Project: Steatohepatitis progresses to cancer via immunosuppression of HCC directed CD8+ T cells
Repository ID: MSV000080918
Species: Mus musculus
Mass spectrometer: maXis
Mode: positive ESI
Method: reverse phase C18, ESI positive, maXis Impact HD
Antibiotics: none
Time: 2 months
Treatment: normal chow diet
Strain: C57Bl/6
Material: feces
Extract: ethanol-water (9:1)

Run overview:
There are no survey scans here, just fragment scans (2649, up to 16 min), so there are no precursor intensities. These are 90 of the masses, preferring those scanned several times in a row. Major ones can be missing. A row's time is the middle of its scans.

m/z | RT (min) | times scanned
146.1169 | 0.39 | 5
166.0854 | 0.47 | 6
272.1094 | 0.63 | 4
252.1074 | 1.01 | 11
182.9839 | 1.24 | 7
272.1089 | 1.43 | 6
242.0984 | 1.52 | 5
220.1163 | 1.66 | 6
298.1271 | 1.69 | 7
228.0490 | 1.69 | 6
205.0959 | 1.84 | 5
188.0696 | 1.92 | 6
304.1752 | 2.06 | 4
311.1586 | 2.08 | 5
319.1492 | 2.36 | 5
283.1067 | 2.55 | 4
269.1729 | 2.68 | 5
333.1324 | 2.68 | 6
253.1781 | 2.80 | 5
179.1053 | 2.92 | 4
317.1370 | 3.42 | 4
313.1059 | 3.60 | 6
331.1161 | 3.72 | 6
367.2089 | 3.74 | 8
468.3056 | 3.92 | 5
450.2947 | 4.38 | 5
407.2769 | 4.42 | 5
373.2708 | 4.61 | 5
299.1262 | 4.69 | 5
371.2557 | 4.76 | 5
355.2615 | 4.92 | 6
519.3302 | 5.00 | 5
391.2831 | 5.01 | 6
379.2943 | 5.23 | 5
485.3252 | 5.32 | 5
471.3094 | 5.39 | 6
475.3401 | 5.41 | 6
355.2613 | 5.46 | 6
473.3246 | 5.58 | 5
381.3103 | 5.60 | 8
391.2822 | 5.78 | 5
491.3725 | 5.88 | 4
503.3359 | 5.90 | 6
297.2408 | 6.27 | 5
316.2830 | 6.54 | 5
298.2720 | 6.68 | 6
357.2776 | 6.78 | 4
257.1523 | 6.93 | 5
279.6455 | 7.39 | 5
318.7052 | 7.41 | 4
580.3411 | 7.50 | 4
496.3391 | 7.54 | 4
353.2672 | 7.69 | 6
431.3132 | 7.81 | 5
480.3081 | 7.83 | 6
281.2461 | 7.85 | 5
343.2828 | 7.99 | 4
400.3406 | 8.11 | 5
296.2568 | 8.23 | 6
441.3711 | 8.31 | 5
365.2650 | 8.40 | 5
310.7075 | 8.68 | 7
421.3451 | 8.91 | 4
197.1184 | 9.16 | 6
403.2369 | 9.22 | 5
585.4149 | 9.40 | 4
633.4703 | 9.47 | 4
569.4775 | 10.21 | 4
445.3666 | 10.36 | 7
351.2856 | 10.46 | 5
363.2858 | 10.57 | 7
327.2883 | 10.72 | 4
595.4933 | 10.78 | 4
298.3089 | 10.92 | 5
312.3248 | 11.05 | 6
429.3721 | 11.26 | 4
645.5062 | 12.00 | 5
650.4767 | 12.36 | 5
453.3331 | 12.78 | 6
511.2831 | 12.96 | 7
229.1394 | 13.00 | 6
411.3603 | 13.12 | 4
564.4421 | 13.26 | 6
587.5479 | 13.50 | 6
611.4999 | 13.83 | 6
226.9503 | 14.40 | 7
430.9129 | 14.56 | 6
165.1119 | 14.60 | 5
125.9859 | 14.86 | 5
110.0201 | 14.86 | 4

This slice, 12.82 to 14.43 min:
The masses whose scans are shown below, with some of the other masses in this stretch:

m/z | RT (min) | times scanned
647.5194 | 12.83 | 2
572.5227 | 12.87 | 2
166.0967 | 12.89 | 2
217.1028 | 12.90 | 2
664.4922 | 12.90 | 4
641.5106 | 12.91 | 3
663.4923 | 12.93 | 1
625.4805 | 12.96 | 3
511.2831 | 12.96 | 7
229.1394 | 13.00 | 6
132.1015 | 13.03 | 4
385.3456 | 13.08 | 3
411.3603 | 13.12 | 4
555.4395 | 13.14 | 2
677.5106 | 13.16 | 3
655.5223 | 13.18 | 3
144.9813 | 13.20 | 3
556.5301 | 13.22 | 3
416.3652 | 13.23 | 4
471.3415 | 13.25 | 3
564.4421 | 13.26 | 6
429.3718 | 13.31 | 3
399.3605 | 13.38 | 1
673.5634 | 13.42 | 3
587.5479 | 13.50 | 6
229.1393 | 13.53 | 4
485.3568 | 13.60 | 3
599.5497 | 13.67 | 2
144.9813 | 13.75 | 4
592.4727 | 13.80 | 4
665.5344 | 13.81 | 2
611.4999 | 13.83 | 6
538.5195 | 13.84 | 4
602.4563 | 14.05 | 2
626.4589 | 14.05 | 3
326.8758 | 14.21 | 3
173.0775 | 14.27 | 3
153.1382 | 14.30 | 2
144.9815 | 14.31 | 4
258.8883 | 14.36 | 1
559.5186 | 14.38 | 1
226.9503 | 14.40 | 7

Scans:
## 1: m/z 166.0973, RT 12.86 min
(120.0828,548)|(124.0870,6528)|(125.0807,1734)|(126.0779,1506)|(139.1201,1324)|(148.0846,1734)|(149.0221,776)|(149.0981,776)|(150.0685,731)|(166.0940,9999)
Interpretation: Precursor loses C2H2O to 124.0870. Formula candidates: C8H12N3O+, score 0.82. Top candidate: [M+H]+ of C8H11N3O. If C8H12N3O+: assigned product ions: 148.0846 C8H10N3+, 124.0870 C6H10N3+.

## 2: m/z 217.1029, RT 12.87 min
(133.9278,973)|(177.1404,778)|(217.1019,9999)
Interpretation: Reads as inorganic or metal-containing ion. A better scan would help confirm this.

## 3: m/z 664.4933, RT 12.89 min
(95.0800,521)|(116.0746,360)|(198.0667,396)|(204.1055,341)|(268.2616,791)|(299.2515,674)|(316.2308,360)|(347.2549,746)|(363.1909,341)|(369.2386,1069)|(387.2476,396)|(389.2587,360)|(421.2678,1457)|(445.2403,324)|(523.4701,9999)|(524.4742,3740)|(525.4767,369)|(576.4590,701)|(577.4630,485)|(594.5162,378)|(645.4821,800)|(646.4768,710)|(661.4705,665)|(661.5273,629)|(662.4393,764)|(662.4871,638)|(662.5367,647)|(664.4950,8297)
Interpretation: Tentative composition C35H71NO8P+. Class: Glycerophospholipids.
Peaks:
- 268.2616 C17H34NO+
- 347.2549 C22H35O3+
- 369.2386 C17H38O6P+
- 421.2678 C21H42O6P+
- 523.4701 C33H63O4+
- 576.4590 C35H62NO5+
- 646.4768 C35H69NO7P+ loss of H2O
- 664.4950 C35H71NO8P+ precursor

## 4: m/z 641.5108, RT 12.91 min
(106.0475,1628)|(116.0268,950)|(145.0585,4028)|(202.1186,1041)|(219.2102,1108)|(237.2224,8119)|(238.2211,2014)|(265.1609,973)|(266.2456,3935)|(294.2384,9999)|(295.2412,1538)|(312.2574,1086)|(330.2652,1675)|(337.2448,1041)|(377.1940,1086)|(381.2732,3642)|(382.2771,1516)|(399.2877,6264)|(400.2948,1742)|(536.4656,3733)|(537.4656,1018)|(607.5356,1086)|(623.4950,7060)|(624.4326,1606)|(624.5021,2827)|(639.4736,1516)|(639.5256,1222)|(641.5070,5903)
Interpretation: C36H69N2O7+; most likely C36H68N2O7 as [M+H]+. No structure assigned. Class: Carboxylic acids and derivatives.
Peaks:
- 145.0585 C5H9N2O3+
- 219.2102 C16H27+
- 237.2224 C16H29O+
- 265.1609 C12H25O6+
- 266.2456 C17H32NO+
- 294.2384 C18H32NO2+
- 337.2448 C19H33N2O3+
- 381.2732 C21H37N2O4+
- 536.4656 C33H62NO4+
- 623.4950 C36H67N2O6+ loss of H2O
- 641.5070 C36H69N2O7+ precursor
Possible structures for C36H68N2O7 [M+H]+ (probability):
- Topostin D (D640), CCCCCCCCCCCCCC(CC(=O)NCC(=O)NC(CO)C(=O)O)OC(=O)CCCCCCCCCCCC(C)C (14%)
- CC(C)CCCCCCCCCCCC(=O)OC(CCCCCCCCCCC(C)C)CC(=O)NCC(=O)NC(CO)C(=O)O (14%)
- NAGlySer 15:0/16:0, CCCCCCCCCCCCCCC(=O)OC(CCCCCCCC)CCCCCCC(=O)NCC(=O)NC(CO)C(=O)O (4%)
- something else (68%)

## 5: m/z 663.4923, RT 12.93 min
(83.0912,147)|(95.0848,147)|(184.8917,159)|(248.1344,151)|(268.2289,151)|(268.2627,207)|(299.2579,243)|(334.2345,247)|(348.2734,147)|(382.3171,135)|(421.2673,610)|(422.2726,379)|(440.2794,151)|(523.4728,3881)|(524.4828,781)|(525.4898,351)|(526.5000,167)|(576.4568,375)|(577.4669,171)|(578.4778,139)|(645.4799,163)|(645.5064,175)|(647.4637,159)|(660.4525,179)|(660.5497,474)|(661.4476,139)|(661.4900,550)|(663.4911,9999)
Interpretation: Comes out with scan 4, and together they fit one molecule, C36H68N2O7, as [M+H]+ there and [M+Na]+ here. Without that clue: C36H72O8P+; most likely C36H71O8P as [M+H]+. No structure assigned. Class: Glycerophospholipids.
Peaks:
- 299.2579 C18H35O3+
- 421.2673 C21H42O6P+
- 523.4728 C33H63O4+
- 525.4898 C33H65O4+
- 645.4799 C36H70O7P+ loss of H2O
- 647.4637 C35H68O8P+ loss of CH4
- 663.4911 C36H72O8P+ precursor
Possible structures for C36H71O8P [M+H]+ (probability):
- CCCCCCCCCCCCCCC(=O)OCC(COP(=O)(O)OCCC)OC(=O)CCCCCCCCCCCCCC (31%)
- CCCCCCCCCCCCCCCC(=O)OCC(COP(=O)(O)OCCC)OC(=O)CCCCCCCCCCCCC (29%)
- something else (40%)

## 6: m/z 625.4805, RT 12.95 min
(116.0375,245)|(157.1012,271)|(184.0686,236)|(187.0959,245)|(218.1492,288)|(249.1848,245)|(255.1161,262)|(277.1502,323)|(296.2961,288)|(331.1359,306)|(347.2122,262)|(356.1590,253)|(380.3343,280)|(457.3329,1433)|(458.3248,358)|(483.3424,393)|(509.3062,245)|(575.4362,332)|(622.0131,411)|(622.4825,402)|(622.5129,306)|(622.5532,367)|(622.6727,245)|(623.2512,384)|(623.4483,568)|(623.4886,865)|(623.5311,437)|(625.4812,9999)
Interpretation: Tentative composition C38H66NaO5+. Another ion of the same compound would help confirm this.

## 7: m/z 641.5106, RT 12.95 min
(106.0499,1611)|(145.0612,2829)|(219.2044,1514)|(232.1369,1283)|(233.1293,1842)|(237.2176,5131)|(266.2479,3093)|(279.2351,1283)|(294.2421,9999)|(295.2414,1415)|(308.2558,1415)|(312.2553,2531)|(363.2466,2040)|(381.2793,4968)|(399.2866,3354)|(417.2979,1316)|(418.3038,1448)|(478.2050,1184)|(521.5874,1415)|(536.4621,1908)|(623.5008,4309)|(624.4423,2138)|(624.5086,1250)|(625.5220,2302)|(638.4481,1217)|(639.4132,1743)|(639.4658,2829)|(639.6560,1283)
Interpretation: [M+H]+ of C36H68N2O7; a weak lead is NAGlySer 15:0/16:0, CCCCCCCCCCCCCCC(=O)OC(CCCCCCCC)CCCCCCC(=O)NCC(=O)NC(CO)C(=O)O or something close to it. Class: Carboxylic acids and derivatives.
Peaks:
- 106.0499 C3H8NO3+
- 145.0612 C5H9N2O3+
- 219.2044 C11H27N2O2+
- 266.2479 C17H32NO+
- 294.2421 C18H32NO2+
- 295.2414 C22H31+
- 308.2558 C19H34NO2+
- 363.2466 C17H35N2O6+
- 381.2793 C19H41O7+
- 399.2866 C21H39N2O5+
- 417.2979 C21H41N2O6+
- 536.4621 C33H62NO4+
- 623.5008 C36H67N2O6+ loss of H2O
Possible structures for C36H68N2O7 [M+H]+ (probability):
- NAGlySer 15:0/16:0, CCCCCCCCCCCCCCC(=O)OC(CCCCCCCC)CCCCCCC(=O)NCC(=O)NC(CO)C(=O)O (21%)
- CC(C)CCCCCCCCCCCC(=O)OC(CCCCCCCCCCC(C)C)CC(=O)NCC(=O)NC(CO)C(=O)O (18%)
- Topostin D (D640), CCCCCCCCCCCCCC(CC(=O)NCC(=O)NC(CO)C(=O)O)OC(=O)CCCCCCCCCCCC(C)C (17%)
- something else (44%)

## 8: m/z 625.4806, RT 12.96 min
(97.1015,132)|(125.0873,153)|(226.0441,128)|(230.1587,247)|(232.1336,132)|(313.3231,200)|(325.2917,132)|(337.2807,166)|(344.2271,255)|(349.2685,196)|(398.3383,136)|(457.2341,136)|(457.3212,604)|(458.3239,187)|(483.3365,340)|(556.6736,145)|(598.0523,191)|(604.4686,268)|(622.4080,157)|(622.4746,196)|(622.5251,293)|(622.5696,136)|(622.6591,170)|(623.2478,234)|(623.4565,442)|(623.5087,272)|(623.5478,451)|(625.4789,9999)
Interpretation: Tentative composition C38H66NaO5+. Another ion of the same compound would help confirm this.

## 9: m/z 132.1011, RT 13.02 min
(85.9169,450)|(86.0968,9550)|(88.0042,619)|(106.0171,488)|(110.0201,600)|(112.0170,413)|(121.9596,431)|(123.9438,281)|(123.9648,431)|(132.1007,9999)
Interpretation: C6H14NO2+; most likely C6H13NO2 as [M+H]+. No structure assigned. Class: Carboxylic acids and derivatives. A better scan would help confirm this.
Peaks:
- 86.0968 C5H12N+ loss of CH2O2
- 132.1007 C6H14NO2+ precursor
Possible structures for C6H13NO2 [M+H]+ (probability):
- Leucine, CC(C)CC(N)C(=O)O (33%)
- something else (67%)

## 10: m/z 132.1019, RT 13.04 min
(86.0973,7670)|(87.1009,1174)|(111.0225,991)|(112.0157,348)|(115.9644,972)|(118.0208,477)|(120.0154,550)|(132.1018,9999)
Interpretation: [M+H]+ of C6H13NO2; a weak lead is Leucine, CC(C)CC(N)C(=O)O or something close to it. Class: Carboxylic acids and derivatives. A better scan would help confirm this.
Peaks:
- 86.0973 C5H12N+ loss of CH2O2
- 132.1018 C6H14NO2+ precursor

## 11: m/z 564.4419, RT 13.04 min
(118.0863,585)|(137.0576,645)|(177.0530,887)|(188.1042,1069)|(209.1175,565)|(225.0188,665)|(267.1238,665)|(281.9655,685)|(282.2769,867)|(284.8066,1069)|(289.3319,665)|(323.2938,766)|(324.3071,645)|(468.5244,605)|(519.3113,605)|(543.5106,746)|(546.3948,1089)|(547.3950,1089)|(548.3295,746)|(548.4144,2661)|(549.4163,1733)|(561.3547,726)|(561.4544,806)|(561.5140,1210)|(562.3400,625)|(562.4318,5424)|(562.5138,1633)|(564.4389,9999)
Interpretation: Small ions: 118.0863 C5H12NO2+. Formula candidates: C30H62NO8+, score 0.10.

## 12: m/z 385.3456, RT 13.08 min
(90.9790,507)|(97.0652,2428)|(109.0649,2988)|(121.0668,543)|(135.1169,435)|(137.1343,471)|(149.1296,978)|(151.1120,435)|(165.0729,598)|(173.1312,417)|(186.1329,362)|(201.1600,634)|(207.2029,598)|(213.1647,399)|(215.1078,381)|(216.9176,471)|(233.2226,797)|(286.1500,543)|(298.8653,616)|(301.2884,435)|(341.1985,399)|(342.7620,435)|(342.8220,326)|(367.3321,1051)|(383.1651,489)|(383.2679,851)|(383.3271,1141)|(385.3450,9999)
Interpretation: Tentative composition C27H45O+.

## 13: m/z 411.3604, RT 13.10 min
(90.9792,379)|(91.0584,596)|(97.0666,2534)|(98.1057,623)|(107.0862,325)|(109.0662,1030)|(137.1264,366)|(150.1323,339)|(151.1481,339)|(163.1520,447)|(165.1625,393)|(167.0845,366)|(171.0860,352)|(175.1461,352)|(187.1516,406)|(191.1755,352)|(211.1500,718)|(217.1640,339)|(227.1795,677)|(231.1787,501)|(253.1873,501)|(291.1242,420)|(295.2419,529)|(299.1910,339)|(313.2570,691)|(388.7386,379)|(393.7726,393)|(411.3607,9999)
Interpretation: Tentative composition C29H47O+. A better scan would help confirm this.

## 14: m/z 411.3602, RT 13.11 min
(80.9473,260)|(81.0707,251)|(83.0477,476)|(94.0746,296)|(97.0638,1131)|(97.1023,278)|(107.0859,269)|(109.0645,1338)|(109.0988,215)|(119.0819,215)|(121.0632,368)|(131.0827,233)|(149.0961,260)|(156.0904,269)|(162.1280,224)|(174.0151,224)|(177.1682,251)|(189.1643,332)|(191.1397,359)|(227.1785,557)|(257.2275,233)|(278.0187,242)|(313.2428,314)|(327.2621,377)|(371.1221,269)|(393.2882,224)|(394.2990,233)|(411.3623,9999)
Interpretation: Tentative composition C29H47O+. A better scan would help confirm this.

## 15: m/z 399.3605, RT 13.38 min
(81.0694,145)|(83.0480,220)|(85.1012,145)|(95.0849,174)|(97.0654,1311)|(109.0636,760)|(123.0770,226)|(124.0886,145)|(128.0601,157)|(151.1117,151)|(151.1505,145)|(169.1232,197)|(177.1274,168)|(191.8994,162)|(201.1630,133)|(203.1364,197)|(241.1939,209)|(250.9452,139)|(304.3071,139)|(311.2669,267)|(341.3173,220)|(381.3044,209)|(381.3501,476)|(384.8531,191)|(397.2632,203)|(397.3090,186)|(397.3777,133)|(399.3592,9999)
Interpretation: The ion is C28H47O+. Class: Steroids and steroid derivatives.
Peaks:
- 81.0694 C6H9+
- 83.0480 C5H7O+
- 85.1012 C6H13+
- 95.0849 C7H11+
- 97.0654 C6H9O+
- 109.0636 C7H9O+
- 151.1117 C10H15O+
- 177.1274 C12H17O+
- 201.1630 C15H21+
- 241.1939 C18H25+
- 341.3173 C25H41+ loss of C3H6O
- 381.3501 C28H45+ loss of H2O
- 399.3592 C28H47O+ precursor
Possible structures for C28H46O [M+H]+ (probability):
- CCC(C)CCCC(C)C1CCC2C3CCC4=CC(=O)CCC4(C)C3CCC12C (20%)
- campest-4-en-3-one, CC(C)C(C)CCC(C)C1CCC2C3CCC4=CC(=O)CCC4(C)C3CCC12C (18%)
- CCC(CCCC(C)C)C1CCC2C3CCC4=CC(=O)CCC4(C)C3CCC12C (3%)
- something else (59%)

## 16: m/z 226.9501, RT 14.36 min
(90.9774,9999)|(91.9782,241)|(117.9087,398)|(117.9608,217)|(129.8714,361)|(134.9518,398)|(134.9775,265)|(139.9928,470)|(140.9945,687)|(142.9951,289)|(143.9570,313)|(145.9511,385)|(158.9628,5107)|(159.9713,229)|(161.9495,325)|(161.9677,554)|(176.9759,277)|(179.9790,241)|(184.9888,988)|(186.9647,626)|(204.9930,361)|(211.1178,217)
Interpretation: Reads as salt cluster ion. A better scan would help confirm this.

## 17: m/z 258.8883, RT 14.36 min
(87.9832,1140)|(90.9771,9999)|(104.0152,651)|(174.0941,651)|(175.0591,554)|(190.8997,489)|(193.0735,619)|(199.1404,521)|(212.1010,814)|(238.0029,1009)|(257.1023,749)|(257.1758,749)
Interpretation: Reads as salt cluster ion (CH5O4Cl2Na3K+). A better scan would help confirm this.

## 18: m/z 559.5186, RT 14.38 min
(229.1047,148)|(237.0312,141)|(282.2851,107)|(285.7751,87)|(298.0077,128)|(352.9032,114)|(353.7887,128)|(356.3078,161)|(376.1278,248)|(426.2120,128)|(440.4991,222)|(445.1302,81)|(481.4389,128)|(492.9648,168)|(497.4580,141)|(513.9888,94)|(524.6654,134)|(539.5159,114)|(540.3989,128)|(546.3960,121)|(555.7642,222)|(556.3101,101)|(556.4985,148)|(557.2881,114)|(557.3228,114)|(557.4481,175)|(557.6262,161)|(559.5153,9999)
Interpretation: Tentative composition C34H68N2NaO2+. Another ion of the same compound would help confirm this.

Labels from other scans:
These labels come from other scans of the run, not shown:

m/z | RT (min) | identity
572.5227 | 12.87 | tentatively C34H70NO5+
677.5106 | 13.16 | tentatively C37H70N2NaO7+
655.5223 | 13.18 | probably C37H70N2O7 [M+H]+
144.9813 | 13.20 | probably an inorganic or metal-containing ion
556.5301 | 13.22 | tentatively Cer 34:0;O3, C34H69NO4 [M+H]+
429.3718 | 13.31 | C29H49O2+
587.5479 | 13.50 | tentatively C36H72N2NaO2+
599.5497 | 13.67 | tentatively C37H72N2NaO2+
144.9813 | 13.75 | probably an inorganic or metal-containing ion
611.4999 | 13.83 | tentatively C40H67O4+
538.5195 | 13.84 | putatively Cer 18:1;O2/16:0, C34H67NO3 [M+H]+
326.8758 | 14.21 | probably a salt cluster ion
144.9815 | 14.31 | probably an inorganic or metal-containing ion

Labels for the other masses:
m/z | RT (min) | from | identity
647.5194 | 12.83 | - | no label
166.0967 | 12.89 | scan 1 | no label
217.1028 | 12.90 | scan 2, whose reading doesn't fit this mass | no label
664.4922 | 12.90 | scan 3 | tentatively C35H71NO8P+
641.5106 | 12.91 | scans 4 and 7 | tentatively NAGlySer 15:0/16:0 or an isomer, C36H68N2O7 [M+H]+
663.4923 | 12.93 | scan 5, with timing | probably C36H71O8P [M+H]+, though it may just be [M+Na]+ of the molecule that gives 641.5106 (tentatively NAGlySer 15:0/16:0 or an isomer)
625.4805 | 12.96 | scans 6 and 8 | tentatively C38H66NaO5+
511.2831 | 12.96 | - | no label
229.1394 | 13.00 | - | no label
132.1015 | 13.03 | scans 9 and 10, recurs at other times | tentatively Leucine or an isomer, C6H13NO2 [M+H]+ (perhaps background, or a peak's tail)
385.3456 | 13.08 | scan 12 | tentatively C27H45O+
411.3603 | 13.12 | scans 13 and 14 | tentatively C29H47O+
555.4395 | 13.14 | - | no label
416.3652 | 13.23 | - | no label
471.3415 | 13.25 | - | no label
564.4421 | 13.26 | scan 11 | no label
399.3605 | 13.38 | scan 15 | C28H47O+
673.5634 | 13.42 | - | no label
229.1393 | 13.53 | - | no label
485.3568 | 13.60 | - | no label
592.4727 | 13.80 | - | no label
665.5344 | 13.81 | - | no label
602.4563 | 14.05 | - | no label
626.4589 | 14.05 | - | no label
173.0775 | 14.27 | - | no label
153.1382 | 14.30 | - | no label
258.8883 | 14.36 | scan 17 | probably a salt cluster ion
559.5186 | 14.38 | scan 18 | tentatively C34H68N2NaO2+
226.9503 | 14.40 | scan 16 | probably a salt cluster ion